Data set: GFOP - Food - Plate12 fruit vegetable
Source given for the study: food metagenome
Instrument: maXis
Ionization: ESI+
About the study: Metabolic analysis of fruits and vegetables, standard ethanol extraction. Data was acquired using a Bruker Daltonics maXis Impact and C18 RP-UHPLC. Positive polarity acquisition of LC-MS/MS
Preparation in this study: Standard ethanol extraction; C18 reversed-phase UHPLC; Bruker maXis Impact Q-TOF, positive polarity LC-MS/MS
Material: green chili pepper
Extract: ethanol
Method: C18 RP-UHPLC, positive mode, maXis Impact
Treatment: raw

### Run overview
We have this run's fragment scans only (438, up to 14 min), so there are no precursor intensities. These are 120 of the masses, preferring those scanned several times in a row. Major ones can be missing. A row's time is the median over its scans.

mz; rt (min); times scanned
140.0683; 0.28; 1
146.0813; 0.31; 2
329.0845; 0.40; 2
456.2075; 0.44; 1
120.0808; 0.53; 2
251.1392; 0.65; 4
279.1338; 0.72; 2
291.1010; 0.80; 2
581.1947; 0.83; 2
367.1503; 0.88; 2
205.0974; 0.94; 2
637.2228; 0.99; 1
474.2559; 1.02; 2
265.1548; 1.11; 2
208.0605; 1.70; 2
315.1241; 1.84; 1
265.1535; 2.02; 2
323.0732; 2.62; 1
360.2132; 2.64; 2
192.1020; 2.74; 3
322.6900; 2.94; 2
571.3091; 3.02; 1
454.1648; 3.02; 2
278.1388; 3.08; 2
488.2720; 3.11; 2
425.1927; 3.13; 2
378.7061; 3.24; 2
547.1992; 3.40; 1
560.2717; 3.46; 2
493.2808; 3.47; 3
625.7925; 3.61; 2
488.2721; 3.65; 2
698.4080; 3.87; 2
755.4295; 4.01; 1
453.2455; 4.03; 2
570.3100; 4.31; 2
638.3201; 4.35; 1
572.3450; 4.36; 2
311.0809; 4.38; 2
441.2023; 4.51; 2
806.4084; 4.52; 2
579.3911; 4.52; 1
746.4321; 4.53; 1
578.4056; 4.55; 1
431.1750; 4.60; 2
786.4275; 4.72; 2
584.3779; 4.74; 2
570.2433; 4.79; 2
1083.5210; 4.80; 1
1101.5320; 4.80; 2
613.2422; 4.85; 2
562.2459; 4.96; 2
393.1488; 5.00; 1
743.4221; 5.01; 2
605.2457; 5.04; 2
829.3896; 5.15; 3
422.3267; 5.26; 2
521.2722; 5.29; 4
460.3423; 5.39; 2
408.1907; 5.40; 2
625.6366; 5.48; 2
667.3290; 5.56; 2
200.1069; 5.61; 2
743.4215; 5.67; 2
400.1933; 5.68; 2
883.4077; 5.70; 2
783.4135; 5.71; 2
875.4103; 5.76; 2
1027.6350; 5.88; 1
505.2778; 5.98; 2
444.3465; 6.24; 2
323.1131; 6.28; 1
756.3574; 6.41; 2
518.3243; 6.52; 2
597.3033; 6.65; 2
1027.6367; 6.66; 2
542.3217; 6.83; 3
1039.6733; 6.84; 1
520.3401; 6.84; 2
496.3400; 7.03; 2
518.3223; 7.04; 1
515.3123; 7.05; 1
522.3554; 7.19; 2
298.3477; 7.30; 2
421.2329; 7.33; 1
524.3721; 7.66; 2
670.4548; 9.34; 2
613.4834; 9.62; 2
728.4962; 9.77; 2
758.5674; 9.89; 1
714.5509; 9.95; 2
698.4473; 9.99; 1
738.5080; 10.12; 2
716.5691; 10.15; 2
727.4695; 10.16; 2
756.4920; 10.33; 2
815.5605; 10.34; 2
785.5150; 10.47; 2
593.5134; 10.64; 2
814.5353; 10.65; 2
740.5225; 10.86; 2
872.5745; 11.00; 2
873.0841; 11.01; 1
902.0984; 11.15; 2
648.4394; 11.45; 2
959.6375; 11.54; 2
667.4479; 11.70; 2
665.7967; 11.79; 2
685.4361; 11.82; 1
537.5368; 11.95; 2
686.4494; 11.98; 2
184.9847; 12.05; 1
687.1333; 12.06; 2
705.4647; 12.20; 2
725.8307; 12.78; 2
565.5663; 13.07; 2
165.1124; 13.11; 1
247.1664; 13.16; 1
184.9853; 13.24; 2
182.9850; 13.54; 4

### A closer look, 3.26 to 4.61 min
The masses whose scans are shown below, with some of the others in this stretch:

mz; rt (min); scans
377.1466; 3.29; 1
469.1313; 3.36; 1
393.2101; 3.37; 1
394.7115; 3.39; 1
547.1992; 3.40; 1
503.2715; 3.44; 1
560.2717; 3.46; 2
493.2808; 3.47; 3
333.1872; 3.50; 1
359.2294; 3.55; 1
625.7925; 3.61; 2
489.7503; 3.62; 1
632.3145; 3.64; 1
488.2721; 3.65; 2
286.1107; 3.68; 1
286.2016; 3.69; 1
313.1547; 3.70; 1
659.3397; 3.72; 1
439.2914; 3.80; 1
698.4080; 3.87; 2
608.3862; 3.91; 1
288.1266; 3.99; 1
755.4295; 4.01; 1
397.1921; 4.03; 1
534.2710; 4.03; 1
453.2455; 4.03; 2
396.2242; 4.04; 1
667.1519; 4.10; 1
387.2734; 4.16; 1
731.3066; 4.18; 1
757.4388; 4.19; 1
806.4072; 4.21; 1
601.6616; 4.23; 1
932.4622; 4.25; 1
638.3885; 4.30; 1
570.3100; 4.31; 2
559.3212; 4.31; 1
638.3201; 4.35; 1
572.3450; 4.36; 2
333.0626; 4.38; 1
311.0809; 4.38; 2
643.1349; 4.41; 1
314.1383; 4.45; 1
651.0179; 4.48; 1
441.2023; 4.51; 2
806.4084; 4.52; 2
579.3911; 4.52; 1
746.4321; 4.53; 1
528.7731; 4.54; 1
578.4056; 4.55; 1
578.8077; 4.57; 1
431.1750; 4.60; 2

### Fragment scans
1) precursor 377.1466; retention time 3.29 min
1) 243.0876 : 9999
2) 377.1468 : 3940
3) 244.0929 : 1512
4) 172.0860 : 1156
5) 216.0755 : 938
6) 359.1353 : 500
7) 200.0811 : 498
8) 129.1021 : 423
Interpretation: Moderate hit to Riboflavin, Cc1cc2nc3c(=O)[nH]c(=O)nc-3n(CC(O)C(O)C(O)CO)c2cc1C; C17H20N4O6 as [M+H]+. The formula is firmer than the structure.
Peak assignments:
- 172.0860: C10H10N3+
- 200.0811: C11H10N3O+
- 243.0876: C12H11N4O2+
- 359.1353: C17H19N4O5+
- 377.1468: C17H21N4O6+ (precursor)

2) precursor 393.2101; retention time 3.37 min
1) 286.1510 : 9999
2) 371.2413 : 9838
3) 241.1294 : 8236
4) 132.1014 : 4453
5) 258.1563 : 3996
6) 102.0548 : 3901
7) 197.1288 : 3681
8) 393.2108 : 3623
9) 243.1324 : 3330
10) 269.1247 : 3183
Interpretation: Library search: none. Formula: undetermined. Small ions: 102.0548 C4H8NO2+.

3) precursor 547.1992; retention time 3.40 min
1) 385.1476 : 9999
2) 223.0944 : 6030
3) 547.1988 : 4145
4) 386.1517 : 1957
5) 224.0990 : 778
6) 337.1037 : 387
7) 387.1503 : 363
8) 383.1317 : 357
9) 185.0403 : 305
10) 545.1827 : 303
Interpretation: Ion C22H36NaO14+, likely [M+Na]+ of C22H36O14; structure open.
Peak assignments:
- 223.0944: C10H16NaO4+
- 385.1476: C16H26NaO9+
- 547.1988: C22H36NaO14+ (precursor)

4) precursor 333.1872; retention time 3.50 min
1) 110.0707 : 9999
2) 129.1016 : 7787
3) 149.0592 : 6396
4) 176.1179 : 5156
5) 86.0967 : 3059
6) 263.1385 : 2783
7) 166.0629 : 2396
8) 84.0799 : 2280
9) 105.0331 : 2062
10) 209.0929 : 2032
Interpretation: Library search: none. Formula: undetermined. Small ions: 110.0707 C5H8N3+, 86.0967 C5H12N+. Possible markers: 110.0707 (histidine immonium), 86.0967 (leucine or isoleucine immonium).

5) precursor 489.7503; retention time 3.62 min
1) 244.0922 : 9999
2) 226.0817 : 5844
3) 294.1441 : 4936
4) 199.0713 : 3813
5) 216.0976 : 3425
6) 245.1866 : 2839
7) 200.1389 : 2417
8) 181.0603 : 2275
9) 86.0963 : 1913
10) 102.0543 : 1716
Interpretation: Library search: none. Formula: undetermined. Small ions: 86.0963 C5H12N+. Possible markers: 86.0963 (leucine or isoleucine immonium).

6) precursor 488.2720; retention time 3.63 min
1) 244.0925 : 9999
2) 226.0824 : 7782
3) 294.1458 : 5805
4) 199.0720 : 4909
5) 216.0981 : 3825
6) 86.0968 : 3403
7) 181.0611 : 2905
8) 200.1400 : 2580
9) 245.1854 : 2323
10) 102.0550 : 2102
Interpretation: Ion C21H38N5O8+, likely [M+H]+ of C21H37N5O8; structure open.
Peak assignments:
- 86.0968: C5H12N+
- 102.0550: C4H8NO2+
- 181.0611: C8H9N2O3+
- 199.0720: C8H11N2O4+
- 200.1400: C9H18N3O2+
- 216.0981: C8H14N3O4+
- 226.0824: C9H12N3O4+
- 244.0925: C9H14N3O5+
- 245.1854: C12H25N2O3+
Structure candidates for C21H37N5O8 [M+H]+, most likely first:
- 0.06 CC(C)CC(NC(=O)C(CC(C)C)NC(=O)C(CC(N)=O)NC(=O)C(N)CCC(=O)O)C(=O)O (in silico)
- 0.05 CCC(C)C(NC(=O)C(CC(N)=O)NC(=O)C(N)CCC(=O)O)C(=O)NC(CC(C)C)C(=O)O (in silico)
- 0.03 CCC(C)C(NC(=O)C(CC(C)C)NC(=O)C(CC(N)=O)NC(=O)C(N)CCC(=O)O)C(=O)O (in silico)
- 0.86 something else

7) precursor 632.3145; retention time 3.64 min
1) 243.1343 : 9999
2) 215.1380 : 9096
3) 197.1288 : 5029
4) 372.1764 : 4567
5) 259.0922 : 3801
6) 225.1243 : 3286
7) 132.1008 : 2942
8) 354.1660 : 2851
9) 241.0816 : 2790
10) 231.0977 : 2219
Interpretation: Ion C27H46N5O12+, likely [M+H]+ of C27H45N5O12; structure open. Likely class: Carboxylic acids and derivatives.
Peak assignments:
- 197.1288: C10H17N2O2+
- 215.1380: C10H19N2O3+
- 225.1243: C11H17N2O3+
- 231.0977: C9H15N2O5+
- 241.0816: C10H13N2O5+
- 243.1343: C11H19N2O4+
- 259.0922: C10H15N2O6+
- 354.1660: C16H24N3O6+
- 372.1764: C16H26N3O7+

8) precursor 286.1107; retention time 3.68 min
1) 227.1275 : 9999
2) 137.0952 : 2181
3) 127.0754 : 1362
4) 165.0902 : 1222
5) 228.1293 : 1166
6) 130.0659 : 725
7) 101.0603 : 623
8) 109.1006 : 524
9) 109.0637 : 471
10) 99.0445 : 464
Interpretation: Best ion formula, uncertain: C13H20NO4S+.
Peak assignments:
- 99.0445: C5H7O2+
- 101.0603: C5H9O2+
- 109.1006: C8H13+
- 127.0754: C7H11O2+
- 130.0659: C9H8N+
- 137.0952: C9H13O+
- 165.0902: C10H13O2+
- 227.1275: C12H19O4+

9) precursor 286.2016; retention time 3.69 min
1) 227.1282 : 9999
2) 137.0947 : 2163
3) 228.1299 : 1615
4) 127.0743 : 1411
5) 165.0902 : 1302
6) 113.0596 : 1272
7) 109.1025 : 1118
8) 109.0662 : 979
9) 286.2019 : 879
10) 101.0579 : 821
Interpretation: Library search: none. Formula candidates: C15H28NO4+, score 0.25. Precursor loses C3H9N to 227.1282. Small ions: 113.0596 C6H9O2+.

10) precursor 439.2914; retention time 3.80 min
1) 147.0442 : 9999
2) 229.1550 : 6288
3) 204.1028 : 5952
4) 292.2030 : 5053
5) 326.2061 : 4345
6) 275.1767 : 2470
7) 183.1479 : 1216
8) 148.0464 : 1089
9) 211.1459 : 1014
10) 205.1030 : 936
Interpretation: Ion C22H39N4O5+, likely [M+H]+ of C22H38N4O5; structure open.
Peak assignments:
- 147.0442: C9H7O2+
- 204.1028: C12H14NO2+
- 229.1550: C11H21N2O3+
- 326.2061: C16H28N3O4+
Structure candidates for C22H38N4O5 [M+H]+, most likely first:
- 0.05 CC(C)CC(N)C(=O)N1CCCC1C(=O)N1CCCC1C(=O)NC(CC(C)C)C(=O)O
- 0.04 CCC(C)C(N)C(=O)N1CCCC1C(=O)N1CCCC1C(=O)NC(C(=O)O)C(C)CC (in silico)
- 0.03 CCC(C)C(NC(=O)C1CCCN1C(=O)C1CCCN1C(=O)C(N)CC(C)C)C(=O)O (in silico)
- 0.03 CCC(C)C(N)C(=O)N1CCCC1C(=O)N1CCCC1C(=O)NC(CC(C)C)C(=O)O (in silico)
- 0.85 something else

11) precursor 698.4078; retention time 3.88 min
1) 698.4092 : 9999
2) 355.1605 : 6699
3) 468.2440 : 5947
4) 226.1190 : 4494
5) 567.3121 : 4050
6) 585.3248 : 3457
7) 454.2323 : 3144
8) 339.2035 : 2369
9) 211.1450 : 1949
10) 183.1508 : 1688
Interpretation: Ion C32H56N7O10+, likely [M+H]+ of C32H55N7O10; structure open.
Peak assignments:
- 211.1450: C11H19N2O2+
- 226.1190: C10H16N3O3+
- 339.2035: C16H27N4O4+
- 454.2323: C22H34N2O8+•
- 468.2440: C21H34N5O7+
- 567.3121: C26H43N6O8+
- 585.3248: C26H45N6O9+
- 698.4092: C32H56N7O10+ (precursor)

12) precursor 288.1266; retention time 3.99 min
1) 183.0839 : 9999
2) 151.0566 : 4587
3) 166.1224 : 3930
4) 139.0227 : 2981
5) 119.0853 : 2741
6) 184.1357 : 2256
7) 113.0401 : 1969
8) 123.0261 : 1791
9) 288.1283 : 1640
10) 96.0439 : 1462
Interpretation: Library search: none. Formula: undetermined. Small ions: 166.1224 C10H16NO+, 119.0853 C9H11+.

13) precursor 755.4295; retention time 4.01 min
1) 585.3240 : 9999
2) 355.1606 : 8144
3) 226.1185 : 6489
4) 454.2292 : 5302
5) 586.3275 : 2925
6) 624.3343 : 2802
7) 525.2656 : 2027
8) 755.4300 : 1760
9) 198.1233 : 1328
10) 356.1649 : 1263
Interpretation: Ion C34H59N8O11+, likely [M+H]+ of C34H58N8O11; structure open.
Peak assignments:
- 198.1233: C9H16N3O2+
- 226.1185: C10H16N3O3+
- 525.2656: C23H37N6O8+
- 585.3240: C26H45N6O9+
- 624.3343: C28H46N7O9+
- 755.4300: C34H59N8O11+ (precursor)

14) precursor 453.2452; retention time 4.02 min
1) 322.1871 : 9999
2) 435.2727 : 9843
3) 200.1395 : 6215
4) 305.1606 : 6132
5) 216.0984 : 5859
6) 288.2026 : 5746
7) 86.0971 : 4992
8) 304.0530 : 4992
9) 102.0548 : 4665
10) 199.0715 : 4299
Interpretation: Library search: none. Formula: undetermined. Small ions: 102.0548 C4H8NO2+.

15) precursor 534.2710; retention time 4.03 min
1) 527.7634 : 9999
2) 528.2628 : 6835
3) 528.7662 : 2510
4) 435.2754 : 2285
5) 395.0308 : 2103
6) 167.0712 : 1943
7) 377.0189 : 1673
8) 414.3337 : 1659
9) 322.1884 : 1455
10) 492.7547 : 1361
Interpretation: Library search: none. Formula: undetermined.

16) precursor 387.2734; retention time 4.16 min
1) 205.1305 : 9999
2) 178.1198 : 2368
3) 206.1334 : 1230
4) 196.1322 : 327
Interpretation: Ion formula C20H36N4NaO2+; adduct and structure open.
Peak assignments:
- 178.1198: C9H17NNaO+
- 205.1305: C10H18N2NaO+

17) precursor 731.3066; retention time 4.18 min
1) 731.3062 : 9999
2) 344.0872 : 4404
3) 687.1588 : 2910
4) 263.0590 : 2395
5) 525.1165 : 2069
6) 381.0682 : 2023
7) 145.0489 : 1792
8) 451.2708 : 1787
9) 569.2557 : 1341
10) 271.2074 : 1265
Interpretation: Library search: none. Formula: undetermined.

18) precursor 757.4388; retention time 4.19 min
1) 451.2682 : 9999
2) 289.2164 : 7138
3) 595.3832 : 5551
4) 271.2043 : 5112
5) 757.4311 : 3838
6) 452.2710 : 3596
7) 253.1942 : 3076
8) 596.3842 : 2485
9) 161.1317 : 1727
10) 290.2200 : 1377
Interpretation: Tentatively CC1CCC2(OC1)OC1CC3C4CC(OC5OC(CO)C(OC6OC(CO)C(O)C(O)C6O)C(O)C5O)C5CC(O)CCC5(C)C4CCC3(C)C1C2C or a related isomer (C39H64O14, [M+H]+).
Peak assignments:
- 161.1317: C12H17+
- 253.1942: C19H25+
- 289.2164: C19H29O2+
- 451.2682: C25H39O7+
- 595.3832: C33H55O9+
- 757.4311: C39H65O14+ (precursor)

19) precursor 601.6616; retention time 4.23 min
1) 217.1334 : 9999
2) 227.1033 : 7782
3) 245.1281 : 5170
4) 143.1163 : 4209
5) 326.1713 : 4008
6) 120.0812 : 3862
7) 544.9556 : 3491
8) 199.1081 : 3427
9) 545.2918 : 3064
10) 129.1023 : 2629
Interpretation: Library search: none. Formula: undetermined. Small ions: 129.1023 C6H13N2O+, 120.0812 C8H10N+. Possible markers: 120.0812 (phenylalanine immonium).

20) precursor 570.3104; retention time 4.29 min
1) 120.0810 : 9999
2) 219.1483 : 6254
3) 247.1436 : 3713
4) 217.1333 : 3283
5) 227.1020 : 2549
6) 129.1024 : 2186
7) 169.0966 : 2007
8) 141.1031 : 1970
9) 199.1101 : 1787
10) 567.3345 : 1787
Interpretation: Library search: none. Formula: undetermined. Small ions: 129.1024 C6H13N2O+, 120.0810 C8H10N+. Possible markers: 120.0810 (phenylalanine immonium).

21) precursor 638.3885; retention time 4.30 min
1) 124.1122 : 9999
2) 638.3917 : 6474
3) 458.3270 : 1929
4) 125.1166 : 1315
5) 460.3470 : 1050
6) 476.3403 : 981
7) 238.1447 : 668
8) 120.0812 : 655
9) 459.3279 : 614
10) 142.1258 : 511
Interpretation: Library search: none. Formula: undetermined. Small ions: 124.1122 C8H14N+, 120.0812 C8H10N+.

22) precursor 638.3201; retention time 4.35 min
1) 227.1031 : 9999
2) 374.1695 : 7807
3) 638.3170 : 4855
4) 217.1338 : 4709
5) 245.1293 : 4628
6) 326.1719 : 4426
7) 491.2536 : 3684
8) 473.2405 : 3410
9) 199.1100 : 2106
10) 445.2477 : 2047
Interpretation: Ion C33H44N5O8+, likely [M+H]+ of C33H43N5O8; structure open.
Peak assignments:
- 199.1100: C12H13N3+•
- 217.1338: C13H17N2O+
- 227.1031: C10H15N2O4+
- 245.1293: C14H17N2O2+
- 326.1719: C15H24N3O5+
- 374.1695: C16H26N2O8+•
- 445.2477: C28H33N2O3+
- 491.2536: C29H35N2O5+
- 638.3170: C33H44N5O8+ (precursor)
Structure candidates for C33H43N5O8 [M+H]+, most likely first:
- 0.22 CC(C)C(NC(=O)C(CCC(=O)O)NC(=O)C1CCCN1C(=O)C(N)Cc1ccccc1)C(=O)NC(Cc1ccccc1)C(=O)O (in silico)
- 0.78 something else

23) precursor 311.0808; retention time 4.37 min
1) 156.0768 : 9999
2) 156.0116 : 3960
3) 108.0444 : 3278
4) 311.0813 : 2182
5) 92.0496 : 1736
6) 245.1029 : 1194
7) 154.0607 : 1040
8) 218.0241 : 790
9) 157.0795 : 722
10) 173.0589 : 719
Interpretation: Likely Sulfadimethoxine, COc1cc(NS(=O)(=O)c2ccc(N)cc2)nc(OC)n1 (C12H14N4O4S, [M+H]+).
Peak assignments:
- 92.0496: C6H6N+ from *c1ccc(N)cc1
- 108.0444: C6H6NO+
- 154.0607: C6H8N3O2+ from *Nc1cc(OC)nc(OC)n1
- 156.0116: C6H6NO2S+ from *S(=O)(=O)c1ccc(N)cc1
- 156.0768: C6H10N3O2+ from *Nc1cc(OC)nc(OC)n1
- 245.1029: C12H13N4O2+
- 311.0813: C12H15N4O4S+ (precursor)
Structure candidates for C12H14N4O4S [M+H]+, most likely first:
- 0.79 Sulfadimethoxine, COc1cc(NS(=O)(=O)c2ccc(N)cc2)nc(OC)n1
- 0.09 sulphamoprine, COc1cc(OC)nc(NS(=O)(=O)c2ccc(N)cc2)n1
- 0.05 Sulfadoxine, COc1ncnc(NS(=O)(=O)c2ccc(N)cc2)c1OC
- 0.07 something else

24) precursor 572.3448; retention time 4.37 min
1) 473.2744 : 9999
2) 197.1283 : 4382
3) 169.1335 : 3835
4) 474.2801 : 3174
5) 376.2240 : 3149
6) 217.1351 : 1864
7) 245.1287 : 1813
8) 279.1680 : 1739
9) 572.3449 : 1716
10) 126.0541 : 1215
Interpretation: Tentatively CC(C)CC(NC(=O)C(Cc1ccccc1)NC(=O)C1CCCN1C(=O)C1CCCN1C(=O)C(N)C(C)C)C(=O)O or a related isomer (C30H45N5O6, [M+H]+).
Peak assignments:
- 126.0541: C6H8NO2+
- 169.1335: C9H17N2O+
- 197.1283: C10H17N2O2+
- 245.1287: C14H17N2O2+
- 376.2240: C20H30N3O4+
- 473.2744: C25H37N4O5+
- 572.3449: C30H46N5O6+ (precursor)

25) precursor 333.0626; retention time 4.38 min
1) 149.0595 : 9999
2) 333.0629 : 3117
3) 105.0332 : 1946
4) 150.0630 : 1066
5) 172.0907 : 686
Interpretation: Appears at about the same time as scan 23, and together they fit one molecule, C12H14N4O4S, as [M+H]+ there and [M+Na]+ here. Likely Sulfadimethoxine, COc1cc(NS(=O)(=O)c2ccc(N)cc2)nc(OC)n1 (C12H14N4O4S, [M+Na]+). This ion alone may not settle the call.
Peak assignments:
- 105.0332: C7H5O+
- 149.0595: C9H9O2+
- 333.0629: C12H14N4NaO4S+ (precursor)

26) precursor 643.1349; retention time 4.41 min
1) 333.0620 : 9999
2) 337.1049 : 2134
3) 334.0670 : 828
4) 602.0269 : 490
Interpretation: Elutes with scan 23, and together they fit one molecule, C12H14N4O4S, as [M+H]+ there and [2M+Na]+ here. So this ion is probably C24H28N8NaO8S2+.

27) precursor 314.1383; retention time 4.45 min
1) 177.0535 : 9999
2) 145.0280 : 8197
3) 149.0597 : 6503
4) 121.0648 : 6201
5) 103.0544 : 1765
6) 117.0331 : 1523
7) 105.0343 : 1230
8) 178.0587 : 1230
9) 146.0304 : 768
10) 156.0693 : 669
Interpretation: feruloyltyramine, C18H19NO4, [M+H]+, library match (level 2). SMILES COc1cc(C=CC(=O)NCCc2ccc(O)cc2)ccc1O Regioisomers cannot be ruled out by MS2.
Peak assignments:
- 103.0544: C8H7+
- 117.0331: C8H5O+
- 121.0648: C8H9O+ from *CCc1ccc(O)cc1
- 145.0280: C9H5O2+
- 149.0597: C9H9O2+ from *C=Cc1ccc(O)c(OC)c1

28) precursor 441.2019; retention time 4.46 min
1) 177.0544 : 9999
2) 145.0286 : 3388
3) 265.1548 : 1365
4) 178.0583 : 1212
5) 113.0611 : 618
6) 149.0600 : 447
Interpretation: C24H28N2O6, seen as [M+H]+. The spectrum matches Diferuloyl putrescine, COc1cc(C=CC(=O)NCCCCNC(=O)C=Cc2ccc(O)c(OC)c2)ccc1O (MSI level 2).
Peak assignments:
- 145.0286: C9H5O2+
- 149.0600: C9H9O2+ from *C=Cc1ccc(O)c(OC)c1
- 177.0544: C10H9O3+ feruloyl acylium
- 265.1548: C14H21N2O3+ from *NCCCCNC(=O)C=Cc1ccc(O)c(OC)c1

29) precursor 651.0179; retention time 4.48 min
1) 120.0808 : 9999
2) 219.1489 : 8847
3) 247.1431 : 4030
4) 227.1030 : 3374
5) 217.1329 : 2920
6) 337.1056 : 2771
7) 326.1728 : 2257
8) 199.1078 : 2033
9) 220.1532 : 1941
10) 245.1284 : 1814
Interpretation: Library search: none. Formula: undetermined. Small ions: 120.0808 C8H10N+. Possible markers: 120.0808 (phenylalanine immonium).

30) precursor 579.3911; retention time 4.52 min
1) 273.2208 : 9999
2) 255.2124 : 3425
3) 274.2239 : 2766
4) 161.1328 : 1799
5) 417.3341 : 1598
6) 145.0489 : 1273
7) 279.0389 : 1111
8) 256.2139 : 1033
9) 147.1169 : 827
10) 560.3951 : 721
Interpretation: Best ion formula, uncertain: C33H55O8+. The call may need more than this one scan.
Peak assignments:
- 145.0489: C6H9O4+
- 147.1169: C11H15+
- 161.1328: C12H17+
- 273.2208: C19H29O+
Structure candidates for C33H54O8 [M+H]+, most likely first:
- 0.13 Timosaponin a1, CC1CCC2(OC1)OC1CC3C4CCC5CC(OC6OC(CO)C(O)C(O)C6O)CCC5(C)C4CCC3(C)C1C2C
- 0.87 something else

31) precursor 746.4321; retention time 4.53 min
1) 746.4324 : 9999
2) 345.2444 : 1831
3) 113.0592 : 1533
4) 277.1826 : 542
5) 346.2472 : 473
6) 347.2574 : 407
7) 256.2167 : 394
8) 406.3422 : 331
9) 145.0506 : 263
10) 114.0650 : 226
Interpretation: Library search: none. Formula: undetermined. Small ions: 145.0506 C7H5N4+.

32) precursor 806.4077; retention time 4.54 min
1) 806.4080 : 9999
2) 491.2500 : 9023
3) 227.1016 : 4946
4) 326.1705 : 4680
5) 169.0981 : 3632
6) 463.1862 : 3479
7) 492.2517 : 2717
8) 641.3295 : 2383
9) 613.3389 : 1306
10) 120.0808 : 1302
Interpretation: [M+H]+ of C41H55N7O10; probably CC(N)C(=O)N1CCCC1C(=O)NC(Cc1ccccc1)C(=O)N1CCCC1C(=O)NC(CCC(=O)O)C(=O)NC(C(=O)NC(Cc1ccccc1)C(=O)O)C(C)C or a near isomer.
Peak assignments:
- 120.0808: C8H10N+
- 326.1705: C15H24N3O5+
- 463.1862: C26H27N2O6+
- 491.2500: C24H35N4O7+
- 806.4080: C41H56N7O10+ (precursor)

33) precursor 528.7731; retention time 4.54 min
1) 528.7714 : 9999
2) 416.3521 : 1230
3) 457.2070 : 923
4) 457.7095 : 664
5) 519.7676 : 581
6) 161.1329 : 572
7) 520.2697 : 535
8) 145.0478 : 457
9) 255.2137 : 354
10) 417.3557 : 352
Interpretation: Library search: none. Formula: undetermined. Small ions: 161.1329 C12H17+.

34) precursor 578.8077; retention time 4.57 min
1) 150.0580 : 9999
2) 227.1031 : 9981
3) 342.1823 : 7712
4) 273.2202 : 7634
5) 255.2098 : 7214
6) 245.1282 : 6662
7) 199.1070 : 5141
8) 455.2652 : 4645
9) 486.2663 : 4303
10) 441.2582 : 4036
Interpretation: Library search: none. Formula: undetermined.

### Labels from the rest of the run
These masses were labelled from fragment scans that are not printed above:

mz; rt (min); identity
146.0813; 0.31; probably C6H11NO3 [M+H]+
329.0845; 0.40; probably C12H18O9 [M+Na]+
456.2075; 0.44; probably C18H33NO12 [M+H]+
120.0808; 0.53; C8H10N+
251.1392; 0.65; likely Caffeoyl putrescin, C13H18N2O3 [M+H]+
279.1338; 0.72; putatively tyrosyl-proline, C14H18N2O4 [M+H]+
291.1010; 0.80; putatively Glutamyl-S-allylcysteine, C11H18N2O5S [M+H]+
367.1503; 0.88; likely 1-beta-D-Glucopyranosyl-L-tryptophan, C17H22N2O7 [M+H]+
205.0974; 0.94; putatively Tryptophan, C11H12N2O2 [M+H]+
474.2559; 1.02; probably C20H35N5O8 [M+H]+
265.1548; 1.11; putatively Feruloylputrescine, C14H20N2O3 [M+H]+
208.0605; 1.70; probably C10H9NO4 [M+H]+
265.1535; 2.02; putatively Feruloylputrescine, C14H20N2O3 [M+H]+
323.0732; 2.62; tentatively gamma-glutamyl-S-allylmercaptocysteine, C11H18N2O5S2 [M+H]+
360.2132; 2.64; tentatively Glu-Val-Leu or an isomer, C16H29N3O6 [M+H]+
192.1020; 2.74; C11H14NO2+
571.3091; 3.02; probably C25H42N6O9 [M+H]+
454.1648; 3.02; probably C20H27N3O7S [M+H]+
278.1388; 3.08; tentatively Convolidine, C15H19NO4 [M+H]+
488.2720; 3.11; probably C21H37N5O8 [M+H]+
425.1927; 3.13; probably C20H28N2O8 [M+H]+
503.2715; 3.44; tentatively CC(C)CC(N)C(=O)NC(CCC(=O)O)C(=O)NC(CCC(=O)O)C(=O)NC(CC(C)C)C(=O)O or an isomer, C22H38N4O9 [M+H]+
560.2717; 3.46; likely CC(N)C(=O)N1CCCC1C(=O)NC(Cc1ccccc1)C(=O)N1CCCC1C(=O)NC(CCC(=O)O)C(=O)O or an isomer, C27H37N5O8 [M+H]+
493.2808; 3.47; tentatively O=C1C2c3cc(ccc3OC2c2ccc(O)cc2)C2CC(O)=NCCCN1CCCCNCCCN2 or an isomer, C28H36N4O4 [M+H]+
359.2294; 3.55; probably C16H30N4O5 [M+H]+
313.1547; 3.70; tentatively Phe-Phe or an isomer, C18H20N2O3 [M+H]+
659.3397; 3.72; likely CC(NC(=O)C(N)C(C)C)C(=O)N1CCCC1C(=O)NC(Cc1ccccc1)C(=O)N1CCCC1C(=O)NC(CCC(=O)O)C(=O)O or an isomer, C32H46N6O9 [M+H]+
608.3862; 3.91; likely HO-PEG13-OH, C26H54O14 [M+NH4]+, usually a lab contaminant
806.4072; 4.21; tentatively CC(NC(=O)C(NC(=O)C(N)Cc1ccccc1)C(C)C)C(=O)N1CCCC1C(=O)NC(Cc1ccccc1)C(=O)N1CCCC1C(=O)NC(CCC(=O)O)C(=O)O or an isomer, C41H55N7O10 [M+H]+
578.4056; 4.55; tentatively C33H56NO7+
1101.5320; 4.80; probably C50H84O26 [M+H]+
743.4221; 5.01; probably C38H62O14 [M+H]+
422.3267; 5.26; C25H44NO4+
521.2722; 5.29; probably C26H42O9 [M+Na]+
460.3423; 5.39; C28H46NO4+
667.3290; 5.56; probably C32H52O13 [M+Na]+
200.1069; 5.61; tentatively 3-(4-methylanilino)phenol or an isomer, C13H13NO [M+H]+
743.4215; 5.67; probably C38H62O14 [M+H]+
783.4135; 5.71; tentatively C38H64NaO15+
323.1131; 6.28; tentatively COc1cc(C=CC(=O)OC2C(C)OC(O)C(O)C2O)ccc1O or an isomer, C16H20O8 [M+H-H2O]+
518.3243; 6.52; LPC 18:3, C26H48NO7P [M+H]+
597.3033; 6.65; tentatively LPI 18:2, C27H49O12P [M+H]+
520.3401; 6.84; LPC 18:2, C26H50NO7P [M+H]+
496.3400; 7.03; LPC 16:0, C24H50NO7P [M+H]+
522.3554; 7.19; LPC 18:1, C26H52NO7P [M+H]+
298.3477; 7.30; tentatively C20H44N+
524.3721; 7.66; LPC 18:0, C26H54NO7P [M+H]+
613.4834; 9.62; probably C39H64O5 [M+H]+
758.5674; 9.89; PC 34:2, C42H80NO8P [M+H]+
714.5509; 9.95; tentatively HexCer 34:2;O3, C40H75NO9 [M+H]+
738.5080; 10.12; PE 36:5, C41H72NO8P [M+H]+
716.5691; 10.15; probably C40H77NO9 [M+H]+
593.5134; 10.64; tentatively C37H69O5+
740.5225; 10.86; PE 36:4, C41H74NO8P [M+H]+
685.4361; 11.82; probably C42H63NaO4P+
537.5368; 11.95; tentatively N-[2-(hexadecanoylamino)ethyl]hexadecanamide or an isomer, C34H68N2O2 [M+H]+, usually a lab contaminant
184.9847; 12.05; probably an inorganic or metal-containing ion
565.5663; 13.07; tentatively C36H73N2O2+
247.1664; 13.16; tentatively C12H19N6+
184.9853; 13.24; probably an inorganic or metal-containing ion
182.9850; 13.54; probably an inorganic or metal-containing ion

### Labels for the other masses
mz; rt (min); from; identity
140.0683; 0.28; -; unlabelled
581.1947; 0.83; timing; probably [2M+H]+ of the molecule that gives 291.1010 (putatively Glutamyl-S-allylcysteine)
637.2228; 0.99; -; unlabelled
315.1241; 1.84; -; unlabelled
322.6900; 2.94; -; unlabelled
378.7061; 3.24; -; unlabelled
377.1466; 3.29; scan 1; tentatively Riboflavin or an isomer, C17H20N4O6 [M+H]+
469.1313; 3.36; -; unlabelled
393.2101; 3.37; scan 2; unlabelled
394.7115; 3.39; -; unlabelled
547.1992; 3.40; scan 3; probably C22H36O14 [M+Na]+
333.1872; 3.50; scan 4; unlabelled
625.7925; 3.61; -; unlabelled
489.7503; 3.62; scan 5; unlabelled
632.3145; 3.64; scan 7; probably C27H45N5O12 [M+H]+
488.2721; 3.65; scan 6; probably C21H37N5O8 [M+H]+
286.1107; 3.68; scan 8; tentatively C13H20NO4S+
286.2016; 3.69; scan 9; unlabelled
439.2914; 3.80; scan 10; probably C22H38N4O5 [M+H]+
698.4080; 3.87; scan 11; probably C32H55N7O10 [M+H]+
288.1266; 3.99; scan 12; unlabelled
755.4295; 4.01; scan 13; probably C34H58N8O11 [M+H]+
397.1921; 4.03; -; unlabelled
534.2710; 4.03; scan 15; unlabelled
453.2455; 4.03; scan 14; unlabelled
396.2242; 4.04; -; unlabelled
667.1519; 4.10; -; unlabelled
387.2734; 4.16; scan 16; C20H36N4NaO2+
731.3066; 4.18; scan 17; unlabelled
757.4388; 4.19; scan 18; tentatively CC1CCC2(OC1)OC1CC3C4CC(OC5OC(CO)C(OC6OC(CO)C(O)C(O)C6O)C(O)C5O)C5CC(O)CCC5(C)C4CCC3(C)C1C2C or an isomer, C39H64O14 [M+H]+
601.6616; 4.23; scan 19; unlabelled
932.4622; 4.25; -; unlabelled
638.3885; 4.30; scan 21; unlabelled
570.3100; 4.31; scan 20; unlabelled
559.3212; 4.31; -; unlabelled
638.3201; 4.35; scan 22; probably C33H43N5O8 [M+H]+
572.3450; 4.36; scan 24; tentatively CC(C)CC(NC(=O)C(Cc1ccccc1)NC(=O)C1CCCN1C(=O)C1CCCN1C(=O)C(N)C(C)C)C(=O)O or an isomer, C30H45N5O6 [M+H]+
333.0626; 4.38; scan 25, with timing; probably [M+Na]+ of the molecule that gives 311.0809 (likely Sulfadimethoxine), often an added standard
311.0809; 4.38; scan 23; likely Sulfadimethoxine, C12H14N4O4S [M+H]+, often an added standard
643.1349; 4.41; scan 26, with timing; probably [2M+Na]+ of the molecule that gives 311.0809 (likely Sulfadimethoxine), often an added standard
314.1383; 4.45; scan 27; putatively feruloyltyramine, C18H19NO4 [M+H]+
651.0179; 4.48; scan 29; unlabelled
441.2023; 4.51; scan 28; putatively Diferuloyl putrescine, C24H28N2O6 [M+H]+
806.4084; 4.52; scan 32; likely CC(N)C(=O)N1CCCC1C(=O)NC(Cc1ccccc1)C(=O)N1CCCC1C(=O)NC(CCC(=O)O)C(=O)NC(C(=O)NC(Cc1ccccc1)C(=O)O)C(C)C or an isomer, C41H55N7O10 [M+H]+
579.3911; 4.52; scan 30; tentatively C33H55O8+
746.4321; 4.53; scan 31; unlabelled
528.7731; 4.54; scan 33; unlabelled
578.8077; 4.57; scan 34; unlabelled
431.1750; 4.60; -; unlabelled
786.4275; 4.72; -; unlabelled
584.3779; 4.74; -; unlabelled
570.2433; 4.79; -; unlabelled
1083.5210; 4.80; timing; probably [M+H-H2O]+ of the molecule that gives 1101.5320 (C50H84O26)
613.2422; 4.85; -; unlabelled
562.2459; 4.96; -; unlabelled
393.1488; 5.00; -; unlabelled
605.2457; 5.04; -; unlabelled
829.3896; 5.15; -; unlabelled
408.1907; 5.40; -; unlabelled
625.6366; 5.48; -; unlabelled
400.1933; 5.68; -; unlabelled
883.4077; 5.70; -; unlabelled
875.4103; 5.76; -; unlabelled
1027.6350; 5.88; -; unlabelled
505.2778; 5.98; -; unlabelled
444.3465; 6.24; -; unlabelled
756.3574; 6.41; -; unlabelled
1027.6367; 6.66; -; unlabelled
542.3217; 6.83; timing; probably [M+Na]+ of the molecule that gives 520.3401 (LPC 18:2)
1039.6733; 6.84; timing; probably [2M+H]+ of the molecule that gives 520.3401 (LPC 18:2)
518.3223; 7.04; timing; probably [M+Na]+ of the molecule that gives 496.3400 (LPC 16:0)
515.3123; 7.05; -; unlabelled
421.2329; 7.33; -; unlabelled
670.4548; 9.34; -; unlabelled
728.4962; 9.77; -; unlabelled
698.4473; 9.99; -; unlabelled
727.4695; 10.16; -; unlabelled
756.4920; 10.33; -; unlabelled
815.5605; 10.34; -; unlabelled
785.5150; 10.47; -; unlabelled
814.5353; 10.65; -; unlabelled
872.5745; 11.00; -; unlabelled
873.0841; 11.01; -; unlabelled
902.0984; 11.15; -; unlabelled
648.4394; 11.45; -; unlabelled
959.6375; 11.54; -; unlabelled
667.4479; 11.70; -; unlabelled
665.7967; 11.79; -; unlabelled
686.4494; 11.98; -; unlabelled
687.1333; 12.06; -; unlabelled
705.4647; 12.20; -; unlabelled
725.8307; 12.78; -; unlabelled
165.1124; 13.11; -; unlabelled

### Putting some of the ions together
- At 0.80 min, 2 masses probably come from one molecule, putatively Glutamyl-S-allylcysteine (C11H18N2O5S): 291.1010 [M+H]+ and 581.1947 [2M+H]+.
- At 4.38 min, 3 masses probably come from one molecule, likely Sulfadimethoxine (C12H14N4O4S), often an added standard: 311.0809 [M+H]+, 333.0626 [M+Na]+ and 643.1349 [2M+Na]+.
- At 4.80 min, 2 masses probably come from one molecule, C50H84O26: 1101.5320 [M+H]+ and 1083.5210 [M+H-H2O]+.
- At 6.84 min, 3 masses probably come from one molecule, LPC 18:2 (C26H50NO7P): 520.3401 [M+H]+, 542.3217 [M+Na]+ and 1039.6733 [2M+H]+.
- At 7.03 min, 2 masses probably come from one molecule, LPC 16:0 (C24H50NO7P): 496.3400 [M+H]+ and 518.3223 [M+Na]+.